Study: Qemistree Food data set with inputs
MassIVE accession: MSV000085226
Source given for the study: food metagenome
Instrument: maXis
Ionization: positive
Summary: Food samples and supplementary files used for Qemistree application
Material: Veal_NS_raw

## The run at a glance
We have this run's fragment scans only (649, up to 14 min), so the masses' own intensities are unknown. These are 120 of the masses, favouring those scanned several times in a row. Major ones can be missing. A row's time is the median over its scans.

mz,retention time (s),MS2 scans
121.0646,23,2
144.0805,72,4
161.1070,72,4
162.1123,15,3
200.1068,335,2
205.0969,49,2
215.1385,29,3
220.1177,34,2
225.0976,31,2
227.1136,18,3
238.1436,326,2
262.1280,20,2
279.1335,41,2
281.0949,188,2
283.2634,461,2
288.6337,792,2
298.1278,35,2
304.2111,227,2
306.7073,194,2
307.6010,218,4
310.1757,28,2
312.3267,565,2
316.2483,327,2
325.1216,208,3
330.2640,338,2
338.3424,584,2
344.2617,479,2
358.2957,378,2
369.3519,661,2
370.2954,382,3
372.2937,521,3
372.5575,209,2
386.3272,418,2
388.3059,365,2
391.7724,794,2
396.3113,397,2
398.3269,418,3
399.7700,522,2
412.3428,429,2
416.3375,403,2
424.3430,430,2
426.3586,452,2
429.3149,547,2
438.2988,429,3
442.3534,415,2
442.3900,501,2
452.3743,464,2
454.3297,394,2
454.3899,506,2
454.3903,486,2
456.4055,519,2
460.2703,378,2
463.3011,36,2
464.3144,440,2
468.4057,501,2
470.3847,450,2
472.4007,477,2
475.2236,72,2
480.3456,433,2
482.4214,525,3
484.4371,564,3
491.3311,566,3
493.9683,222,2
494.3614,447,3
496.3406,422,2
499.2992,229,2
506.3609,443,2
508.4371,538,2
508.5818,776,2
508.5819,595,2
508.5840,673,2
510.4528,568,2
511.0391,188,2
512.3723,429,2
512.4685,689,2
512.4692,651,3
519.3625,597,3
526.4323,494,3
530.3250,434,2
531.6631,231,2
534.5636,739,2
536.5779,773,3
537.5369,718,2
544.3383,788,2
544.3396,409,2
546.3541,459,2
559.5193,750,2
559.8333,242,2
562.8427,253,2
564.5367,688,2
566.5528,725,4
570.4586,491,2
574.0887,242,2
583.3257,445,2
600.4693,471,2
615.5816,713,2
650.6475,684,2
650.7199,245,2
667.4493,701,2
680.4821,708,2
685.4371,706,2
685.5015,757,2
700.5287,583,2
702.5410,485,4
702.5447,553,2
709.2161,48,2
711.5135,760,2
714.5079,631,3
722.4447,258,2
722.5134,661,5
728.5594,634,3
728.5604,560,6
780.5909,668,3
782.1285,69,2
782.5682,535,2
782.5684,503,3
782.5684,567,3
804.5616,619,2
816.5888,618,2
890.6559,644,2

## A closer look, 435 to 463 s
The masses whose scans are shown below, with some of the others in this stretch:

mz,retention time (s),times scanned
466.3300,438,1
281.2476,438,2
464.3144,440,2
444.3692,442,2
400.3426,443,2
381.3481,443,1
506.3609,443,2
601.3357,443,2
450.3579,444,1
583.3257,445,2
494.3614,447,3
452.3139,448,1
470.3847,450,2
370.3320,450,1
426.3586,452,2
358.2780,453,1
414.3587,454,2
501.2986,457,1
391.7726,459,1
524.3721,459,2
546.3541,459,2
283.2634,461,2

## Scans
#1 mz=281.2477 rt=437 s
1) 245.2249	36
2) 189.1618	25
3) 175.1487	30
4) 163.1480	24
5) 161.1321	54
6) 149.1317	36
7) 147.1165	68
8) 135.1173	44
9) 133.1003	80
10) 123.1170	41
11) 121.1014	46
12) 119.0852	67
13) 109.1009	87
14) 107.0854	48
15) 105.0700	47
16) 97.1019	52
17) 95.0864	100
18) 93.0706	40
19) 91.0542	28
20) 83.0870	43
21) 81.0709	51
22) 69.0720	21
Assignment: Composition C18H33O2+; not identified further. Likely class: Fatty Acyls.
Peak formulas, by exact mass: 163.1480: C12H19+; 149.1317: C11H17+; 147.1165: C11H15+; 135.1173: C10H15+; 133.1003: C10H13+; 123.1170: C9H15+; 121.1014: C9H13+; 119.0852: C9H11+; 109.1009: C8H13+; 107.0854: C8H11+; 105.0700: C8H9+; 97.1019: C7H13+; 95.0864: C7H11+; 93.0706: C7H9+; 91.0542: C7H7+; 81.0709: C6H9+

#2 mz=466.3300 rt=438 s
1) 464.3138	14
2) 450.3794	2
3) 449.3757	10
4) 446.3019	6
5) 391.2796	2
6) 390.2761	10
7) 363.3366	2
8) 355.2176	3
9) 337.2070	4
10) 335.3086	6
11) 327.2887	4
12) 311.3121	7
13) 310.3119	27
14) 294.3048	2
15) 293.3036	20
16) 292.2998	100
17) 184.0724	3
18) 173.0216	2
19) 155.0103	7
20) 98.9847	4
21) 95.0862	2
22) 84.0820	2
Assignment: Probably LPE O-18:1, C23H48NO6P, as [M+H]+.
Peak formulas, by exact mass: 390.2761: C20H41NO4P+ (C3H8O2 lost); 327.2887: C20H39O3+; 310.3119: C20H40NO+; 292.2998: C20H38N+; 155.0103: C3H8O5P+; 98.9847: H4O4P+

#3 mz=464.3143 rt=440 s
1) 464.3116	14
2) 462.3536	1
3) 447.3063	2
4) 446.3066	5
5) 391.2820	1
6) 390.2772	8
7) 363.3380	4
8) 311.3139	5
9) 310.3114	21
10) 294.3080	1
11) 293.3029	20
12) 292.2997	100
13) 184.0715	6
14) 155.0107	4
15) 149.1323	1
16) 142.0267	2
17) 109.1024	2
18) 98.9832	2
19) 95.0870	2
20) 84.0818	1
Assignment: Ion C23H47NO6P+, likely [M+H]+ of C23H46NO6P; structure open. Likely class: Glycerophospholipids.
Peak formulas, by exact mass: 464.3116: C23H47NO6P+ precursor; 390.2772: C20H41NO4P+ (C3H6O2 lost); 310.3114: C20H40NO+; 292.2997: C20H38N+; 155.0107: C3H8O5P+
Structure candidates for C23H46NO6P [M+H]+, most likely first: CCCCCC=CCC=CCCCCCCCCNCCOP(=O)(O)OCC(O)CO (in silico) (14%); other (86%)

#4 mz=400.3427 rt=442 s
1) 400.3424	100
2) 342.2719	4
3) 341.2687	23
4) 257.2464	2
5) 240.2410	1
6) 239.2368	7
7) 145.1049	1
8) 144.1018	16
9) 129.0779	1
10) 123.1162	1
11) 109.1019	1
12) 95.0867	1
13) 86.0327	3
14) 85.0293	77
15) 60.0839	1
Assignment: Composition C23H46NO4+; not identified further. Likely class: Fatty Acyls.
Peak formulas, by exact mass: 400.3424: C23H46NO4+ precursor; 341.2687: C20H37O4+ (C3H9N lost); 239.2368: C16H31O+; 144.1018: C7H14NO2+; 85.0293: C4H5O2+

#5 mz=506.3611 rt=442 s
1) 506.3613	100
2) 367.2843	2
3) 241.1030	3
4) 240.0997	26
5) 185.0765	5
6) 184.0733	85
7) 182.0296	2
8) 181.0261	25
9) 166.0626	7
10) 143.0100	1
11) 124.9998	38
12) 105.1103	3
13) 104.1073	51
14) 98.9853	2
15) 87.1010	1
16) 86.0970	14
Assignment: Tentatively the lipid LPC O-18:2 (C26H52NO6P, [M+H]+).
Peak formulas, by exact mass: 506.3613: C26H53NO6P+ precursor; 240.0997: C8H19NO5P+; 181.0261: C5H10O5P+; 166.0626: C5H13NO3P+; 124.9998: C2H6O4P+; 104.1073: C5H14NO+; 86.0970: C5H12N+

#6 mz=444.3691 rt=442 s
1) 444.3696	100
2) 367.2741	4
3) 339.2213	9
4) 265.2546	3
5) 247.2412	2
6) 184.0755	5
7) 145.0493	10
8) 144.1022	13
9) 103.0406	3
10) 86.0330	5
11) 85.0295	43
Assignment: Fragments are those of a acylcarnitine. Mass fits CAR 18:0;O, C25H49NO5, as [M+H]+.
Peak formulas, by exact mass: 444.3696: C25H50NO5+ precursor; 145.0493: C6H9O4+; 144.1022: C7H14NO2+

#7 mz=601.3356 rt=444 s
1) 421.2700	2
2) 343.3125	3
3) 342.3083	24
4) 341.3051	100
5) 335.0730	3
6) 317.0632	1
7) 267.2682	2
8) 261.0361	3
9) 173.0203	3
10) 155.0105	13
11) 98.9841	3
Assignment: Probably LPI 18:0, C27H53O12P, as [M+H]+.
Peak formulas, by exact mass: 341.3051: C21H41O3+; 155.0105: C3H8O5P+

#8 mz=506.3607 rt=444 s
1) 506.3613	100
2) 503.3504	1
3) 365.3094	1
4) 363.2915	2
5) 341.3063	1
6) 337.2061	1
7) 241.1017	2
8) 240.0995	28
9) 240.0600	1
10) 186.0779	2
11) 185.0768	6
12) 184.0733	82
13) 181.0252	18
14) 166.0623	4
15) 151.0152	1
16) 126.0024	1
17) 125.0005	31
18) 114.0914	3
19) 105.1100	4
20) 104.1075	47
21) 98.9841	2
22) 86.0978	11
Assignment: Level 3: C26H52NO6P | [M+H]+ | LPC O-18:2 or isomer. (ether lysophosphatidylcholine).
Peak formulas, by exact mass: 506.3613: C26H53NO6P+ precursor; 240.0995: C8H19NO5P+; 181.0252: C5H10O5P+; 166.0623: C5H13NO3P+; 125.0005: C2H6O4P+; 104.1075: C5H14NO+; 98.9841: H4O4P+

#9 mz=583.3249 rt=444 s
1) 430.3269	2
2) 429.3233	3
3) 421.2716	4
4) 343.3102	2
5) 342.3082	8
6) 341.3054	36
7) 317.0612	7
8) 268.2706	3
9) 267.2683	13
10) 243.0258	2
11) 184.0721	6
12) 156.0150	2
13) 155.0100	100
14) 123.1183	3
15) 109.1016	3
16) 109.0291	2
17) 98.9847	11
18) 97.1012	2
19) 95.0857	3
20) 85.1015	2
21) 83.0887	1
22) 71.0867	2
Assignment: Probably LPI 18:0, C27H53O12P, as [M+H-H2O]+.
Peak formulas, by exact mass: 421.2716: C21H42O6P+; 341.3054: C21H41O3+; 267.2683: C18H35O+; 155.0100: C3H8O5P+; 98.9847: H4O4P+

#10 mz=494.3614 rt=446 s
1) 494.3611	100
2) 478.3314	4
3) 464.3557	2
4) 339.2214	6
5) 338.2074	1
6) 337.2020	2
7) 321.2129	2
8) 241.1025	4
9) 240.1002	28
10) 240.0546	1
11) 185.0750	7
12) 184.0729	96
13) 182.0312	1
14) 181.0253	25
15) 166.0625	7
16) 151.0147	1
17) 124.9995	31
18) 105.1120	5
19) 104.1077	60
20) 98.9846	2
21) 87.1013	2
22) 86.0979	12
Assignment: Ion C25H53NO6P+, likely [M+H]+ of C25H52NO6P; structure open. Likely class: Glycerophospholipids.
Peak formulas, by exact mass: 494.3611: C25H53NO6P+ precursor; 478.3314: C24H49NO6P+ (CH4 lost); 240.1002: C8H19NO5P+; 181.0253: C5H10O5P+; 166.0625: C5H13NO3P+; 124.9995: C2H6O4P+; 104.1077: C5H14NO+

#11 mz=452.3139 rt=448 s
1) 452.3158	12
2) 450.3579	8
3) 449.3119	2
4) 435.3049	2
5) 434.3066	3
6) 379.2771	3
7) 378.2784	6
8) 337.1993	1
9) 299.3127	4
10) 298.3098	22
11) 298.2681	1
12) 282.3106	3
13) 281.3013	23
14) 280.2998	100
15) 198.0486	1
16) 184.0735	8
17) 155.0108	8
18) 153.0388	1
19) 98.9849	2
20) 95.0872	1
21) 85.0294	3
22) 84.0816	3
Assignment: Probably LPE O-17:1, C22H46NO6P, as [M+H]+.
Peak formulas, by exact mass: 452.3158: C22H47NO6P+ precursor; 378.2784: C19H41NO4P+ (C3H6O2 lost); 298.3098: C19H40NO+; 280.2998: C19H38N+; 155.0108: C3H8O5P+

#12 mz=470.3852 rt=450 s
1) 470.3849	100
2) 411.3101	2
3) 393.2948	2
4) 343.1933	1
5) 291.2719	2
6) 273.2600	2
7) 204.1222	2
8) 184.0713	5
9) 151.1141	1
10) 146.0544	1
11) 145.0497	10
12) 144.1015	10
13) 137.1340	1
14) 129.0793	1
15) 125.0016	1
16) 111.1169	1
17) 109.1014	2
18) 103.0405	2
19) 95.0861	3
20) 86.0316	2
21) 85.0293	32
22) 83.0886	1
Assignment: [M+H]+ of CAR 20:1;O, C27H51NO5 (rule-based lipid annotation). Only the carbons, unsaturation and extra oxygens of the chain are known.
Peak formulas, by exact mass: 470.3849: C27H52NO5+ precursor; 411.3101: C24H43O5+ (C3H9N lost); 204.1222: C9H18NO4+; 145.0497: C6H9O4+; 144.1015: C7H14NO2+; 109.1014: C8H13+; 95.0861: C7H11+; 85.0293: C4H5O2+

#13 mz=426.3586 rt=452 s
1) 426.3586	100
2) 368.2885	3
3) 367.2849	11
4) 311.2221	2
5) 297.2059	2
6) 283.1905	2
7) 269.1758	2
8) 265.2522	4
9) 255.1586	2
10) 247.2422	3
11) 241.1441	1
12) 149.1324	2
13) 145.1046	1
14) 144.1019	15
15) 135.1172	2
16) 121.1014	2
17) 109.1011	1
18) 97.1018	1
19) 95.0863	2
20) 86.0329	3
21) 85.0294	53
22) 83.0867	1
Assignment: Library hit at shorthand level: CAR 18:1 | C25H47NO4 | [M+H]+. Compound class: acylcarnitine.
Peak formulas, by exact mass: 426.3586: C25H48NO4+ precursor; 367.2849: C22H39O4+ (C3H9N lost); 311.2221: C18H31O4+; 283.1905: C16H27O4+; 269.1758: C15H25O4+; 265.2522: C18H33O+; 255.1586: C14H23O4+; 247.2422: C18H31+; 241.1441: C13H21O4+; 144.1019: C7H14NO2+; 135.1172: C10H15+; 109.1011: C8H13+; 95.0863: C7H11+; 85.0294: C4H5O2+

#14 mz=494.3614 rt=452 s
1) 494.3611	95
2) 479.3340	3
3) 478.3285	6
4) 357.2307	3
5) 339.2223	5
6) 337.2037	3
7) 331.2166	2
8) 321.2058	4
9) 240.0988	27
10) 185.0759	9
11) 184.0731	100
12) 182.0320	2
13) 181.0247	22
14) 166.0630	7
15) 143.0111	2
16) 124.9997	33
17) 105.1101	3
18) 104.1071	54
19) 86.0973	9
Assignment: Ion C25H53NO6P+, likely [M+H]+ of C25H52NO6P; structure open. Likely class: Glycerophospholipids.
Peak formulas, by exact mass: 494.3611: C25H53NO6P+ precursor; 478.3285: C24H49NO6P+ (CH4 lost); 240.0988: C8H19NO5P+; 166.0630: C5H13NO3P+; 124.9997: C2H6O4P+; 104.1071: C5H14NO+; 86.0973: C5H12N+

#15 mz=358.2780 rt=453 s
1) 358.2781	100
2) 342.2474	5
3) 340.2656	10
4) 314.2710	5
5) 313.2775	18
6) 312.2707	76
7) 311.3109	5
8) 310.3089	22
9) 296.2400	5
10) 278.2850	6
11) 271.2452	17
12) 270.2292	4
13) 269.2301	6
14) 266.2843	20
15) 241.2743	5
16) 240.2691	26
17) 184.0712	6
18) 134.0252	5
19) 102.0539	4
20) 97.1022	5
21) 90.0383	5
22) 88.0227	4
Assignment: Ion C20H40NO2S+, likely [M+H]+ of C20H39NO2S; structure open. Likely class: Carboxylic acids and derivatives.
Peak formulas, by exact mass: 358.2781: C20H40NO2S+ precursor; 342.2474: C19H36NO2S+ (CH4 lost); 340.2656: C20H38NOS+ (H2O lost); 312.2707: C19H38NS+ (CH2O2 lost); 310.3089: C20H40NO+ (OS lost); 296.2400: C18H34NS+ (C2H6O2 lost); 278.2850: C19H36N+ (CH4O2S lost); 271.2452: C17H35S+ (C3H5NO2 lost); 269.2301: C17H33S+ (C3H7NO2 lost); 266.2843: C18H36N+ (C2H4O2S lost); 240.2691: C16H34N+; 97.1022: C7H13+; 90.0383: C3H8NS+
Structure candidates for C20H39NO2S [M+H]+, most likely first: CCCCCCCCCCCCCCCC1NC(C(=O)O)CCS1 (in silico) (18%); other (82%)

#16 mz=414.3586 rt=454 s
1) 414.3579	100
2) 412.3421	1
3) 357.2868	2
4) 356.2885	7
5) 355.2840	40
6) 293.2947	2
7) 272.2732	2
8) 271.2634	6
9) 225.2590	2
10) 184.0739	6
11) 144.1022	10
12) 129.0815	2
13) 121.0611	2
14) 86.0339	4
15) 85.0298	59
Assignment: Level 3: CAR 17:0 | C24H47NO4 | [M+H]+.
Peak formulas, by exact mass: 414.3579: C24H48NO4+ precursor; 355.2840: C21H39O4+ (C3H9N lost); 271.2634: C17H35O2+; 144.1022: C7H14NO2+

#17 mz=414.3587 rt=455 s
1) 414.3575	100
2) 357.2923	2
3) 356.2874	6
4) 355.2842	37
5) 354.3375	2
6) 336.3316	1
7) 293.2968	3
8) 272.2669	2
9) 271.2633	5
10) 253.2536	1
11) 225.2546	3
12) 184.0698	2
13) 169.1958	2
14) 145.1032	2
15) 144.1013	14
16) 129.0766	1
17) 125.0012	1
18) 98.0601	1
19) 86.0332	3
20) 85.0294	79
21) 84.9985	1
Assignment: Level 3: CAR 17:0 | C24H47NO4 | [M+H]+. The spectrum gives chain length, not branching or attachment site.
Peak formulas, by exact mass: 414.3575: C24H48NO4+ precursor; 355.2842: C21H39O4+ (C3H9N lost); 271.2633: C17H35O2+; 144.1013: C7H14NO2+; 85.0294: C4H5O2+

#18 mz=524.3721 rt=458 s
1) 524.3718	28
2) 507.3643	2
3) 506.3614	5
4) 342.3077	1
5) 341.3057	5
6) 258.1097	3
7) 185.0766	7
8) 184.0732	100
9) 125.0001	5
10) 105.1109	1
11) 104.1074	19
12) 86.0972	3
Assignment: Fragments are those of a lysophosphatidylcholine. Mass fits LPC 18:0, C26H54NO7P, as [M+H]+.
Peak formulas, by exact mass: 524.3718: C26H55NO7P+ precursor; 506.3614: C26H53NO6P+ (H2O lost); 341.3057: C21H41O3+; 125.0001: C2H6O4P+; 104.1074: C5H14NO+

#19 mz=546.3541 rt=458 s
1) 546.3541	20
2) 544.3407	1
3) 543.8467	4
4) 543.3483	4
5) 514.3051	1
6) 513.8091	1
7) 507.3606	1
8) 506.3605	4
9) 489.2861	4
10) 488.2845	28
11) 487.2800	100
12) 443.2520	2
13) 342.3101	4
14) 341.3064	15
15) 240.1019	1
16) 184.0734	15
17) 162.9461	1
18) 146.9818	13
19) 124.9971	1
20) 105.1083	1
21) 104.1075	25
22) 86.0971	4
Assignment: Elutes with scan 18, and the two masses fit one molecule, C26H54NO7P, as [M+H]+ there and [M+Na]+ here. [M+Na]+ of C26H54NO7P. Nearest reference: LPC 18:0; the fit is partial. Compound class: lysophosphatidylcholine.
Peak formulas, by exact mass: 546.3541: C26H54NNaO7P+ precursor; 487.2800: C23H45NaO7P+ (C3H9N lost); 341.3064: C21H41O3+; 146.9818: C2H5NaO4P+; 104.1075: C5H14NO+; 86.0971: C5H12N+

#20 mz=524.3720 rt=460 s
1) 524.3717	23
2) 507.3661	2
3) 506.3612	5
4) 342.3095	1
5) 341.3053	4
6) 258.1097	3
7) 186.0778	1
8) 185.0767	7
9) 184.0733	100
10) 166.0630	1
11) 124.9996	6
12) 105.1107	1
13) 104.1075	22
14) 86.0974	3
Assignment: Level 3: LPC 18:0 | C26H54NO7P | [M+H]+. Branching and the place of the chain on the backbone are not determined.
Peak formulas, by exact mass: 524.3717: C26H55NO7P+ precursor; 506.3612: C26H53NO6P+ (H2O lost); 341.3053: C21H41O3+; 124.9996: C2H6O4P+; 104.1075: C5H14NO+

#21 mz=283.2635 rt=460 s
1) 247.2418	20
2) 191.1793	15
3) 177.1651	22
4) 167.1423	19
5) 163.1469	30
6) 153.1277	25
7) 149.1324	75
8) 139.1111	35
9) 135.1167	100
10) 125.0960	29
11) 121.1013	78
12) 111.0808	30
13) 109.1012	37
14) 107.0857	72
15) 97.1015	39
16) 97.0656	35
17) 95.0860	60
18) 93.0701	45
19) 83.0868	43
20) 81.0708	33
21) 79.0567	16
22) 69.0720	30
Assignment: Composition C18H35O2+; not identified further. Likely class: Fatty Acyls.
Peak formulas, by exact mass: 247.2418: C18H31+ (2 H2O lost); 167.1423: C11H19O+; 153.1277: C10H17O+; 149.1324: C11H17+; 139.1111: C9H15O+; 135.1167: C10H15+; 125.0960: C8H13O+; 121.1013: C9H13+; 111.0808: C7H11O+; 109.1012: C8H13+; 107.0857: C8H11+; 97.1015: C7H13+; 97.0656: C6H9O+; 95.0860: C7H11+; 93.0701: C7H9+; 81.0708: C6H9+

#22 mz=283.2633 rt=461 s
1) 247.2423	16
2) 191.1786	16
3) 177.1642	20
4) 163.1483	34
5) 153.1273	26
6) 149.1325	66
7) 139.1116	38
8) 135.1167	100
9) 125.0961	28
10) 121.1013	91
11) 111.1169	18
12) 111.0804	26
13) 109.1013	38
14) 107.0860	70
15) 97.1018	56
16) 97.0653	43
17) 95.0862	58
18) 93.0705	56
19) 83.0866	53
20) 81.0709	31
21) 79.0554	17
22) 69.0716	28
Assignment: Composition C18H35O2+; not identified further. Likely class: Fatty Acyls.
Peak formulas, by exact mass: 247.2423: C18H31+ (2 H2O lost); 153.1273: C10H17O+; 149.1325: C11H17+; 139.1116: C9H15O+; 135.1167: C10H15+; 125.0961: C8H13O+; 121.1013: C9H13+; 111.1169: C8H15+; 111.0804: C7H11O+; 109.1013: C8H13+; 107.0860: C8H11+; 97.1018: C7H13+; 97.0653: C6H9O+; 95.0862: C7H11+; 93.0705: C7H9+; 81.0709: C6H9+

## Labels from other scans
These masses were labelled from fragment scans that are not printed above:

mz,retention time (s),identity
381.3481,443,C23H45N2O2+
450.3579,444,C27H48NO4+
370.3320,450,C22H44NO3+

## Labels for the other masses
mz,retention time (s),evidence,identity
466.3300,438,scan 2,"likely LPE O-18:1, C23H48NO6P [M+H]+"
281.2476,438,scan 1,C18H33O2+
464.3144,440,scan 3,probably C23H46NO6P [M+H]+
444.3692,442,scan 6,"CAR 18:0;O, C25H49NO5 [M+H]+"
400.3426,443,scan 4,C23H46NO4+
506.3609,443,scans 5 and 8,"tentatively LPC O-18:2, C26H52NO6P [M+H]+"
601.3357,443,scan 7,"likely LPI 18:0, C27H53O12P [M+H]+"
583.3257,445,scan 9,"likely LPI 18:0, C27H53O12P [M+H-H2O]+"
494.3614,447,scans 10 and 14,probably C25H52NO6P [M+H]+
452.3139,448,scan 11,"likely LPE O-17:1, C22H46NO6P [M+H]+"
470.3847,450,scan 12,"CAR 20:1;O, C27H51NO5 [M+H]+"
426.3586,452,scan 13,"putatively CAR 18:1, C25H47NO4 [M+H]+"
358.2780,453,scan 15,probably C20H39NO2S [M+H]+
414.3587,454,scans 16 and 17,"CAR 17:0, C24H47NO4 [M+H]+"
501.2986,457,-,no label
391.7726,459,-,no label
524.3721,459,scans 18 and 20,"LPC 18:0, C26H54NO7P [M+H]+"
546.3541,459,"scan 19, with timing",probably [M+Na]+ of the molecule that gives 524.3721 (LPC 18:0)
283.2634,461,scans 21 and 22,C18H35O2+

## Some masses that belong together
- At 459 s, 2 masses probably come from one molecule, LPC 18:0 (C26H54NO7P): 524.3721 [M+H]+ and 546.3541 [M+Na]+.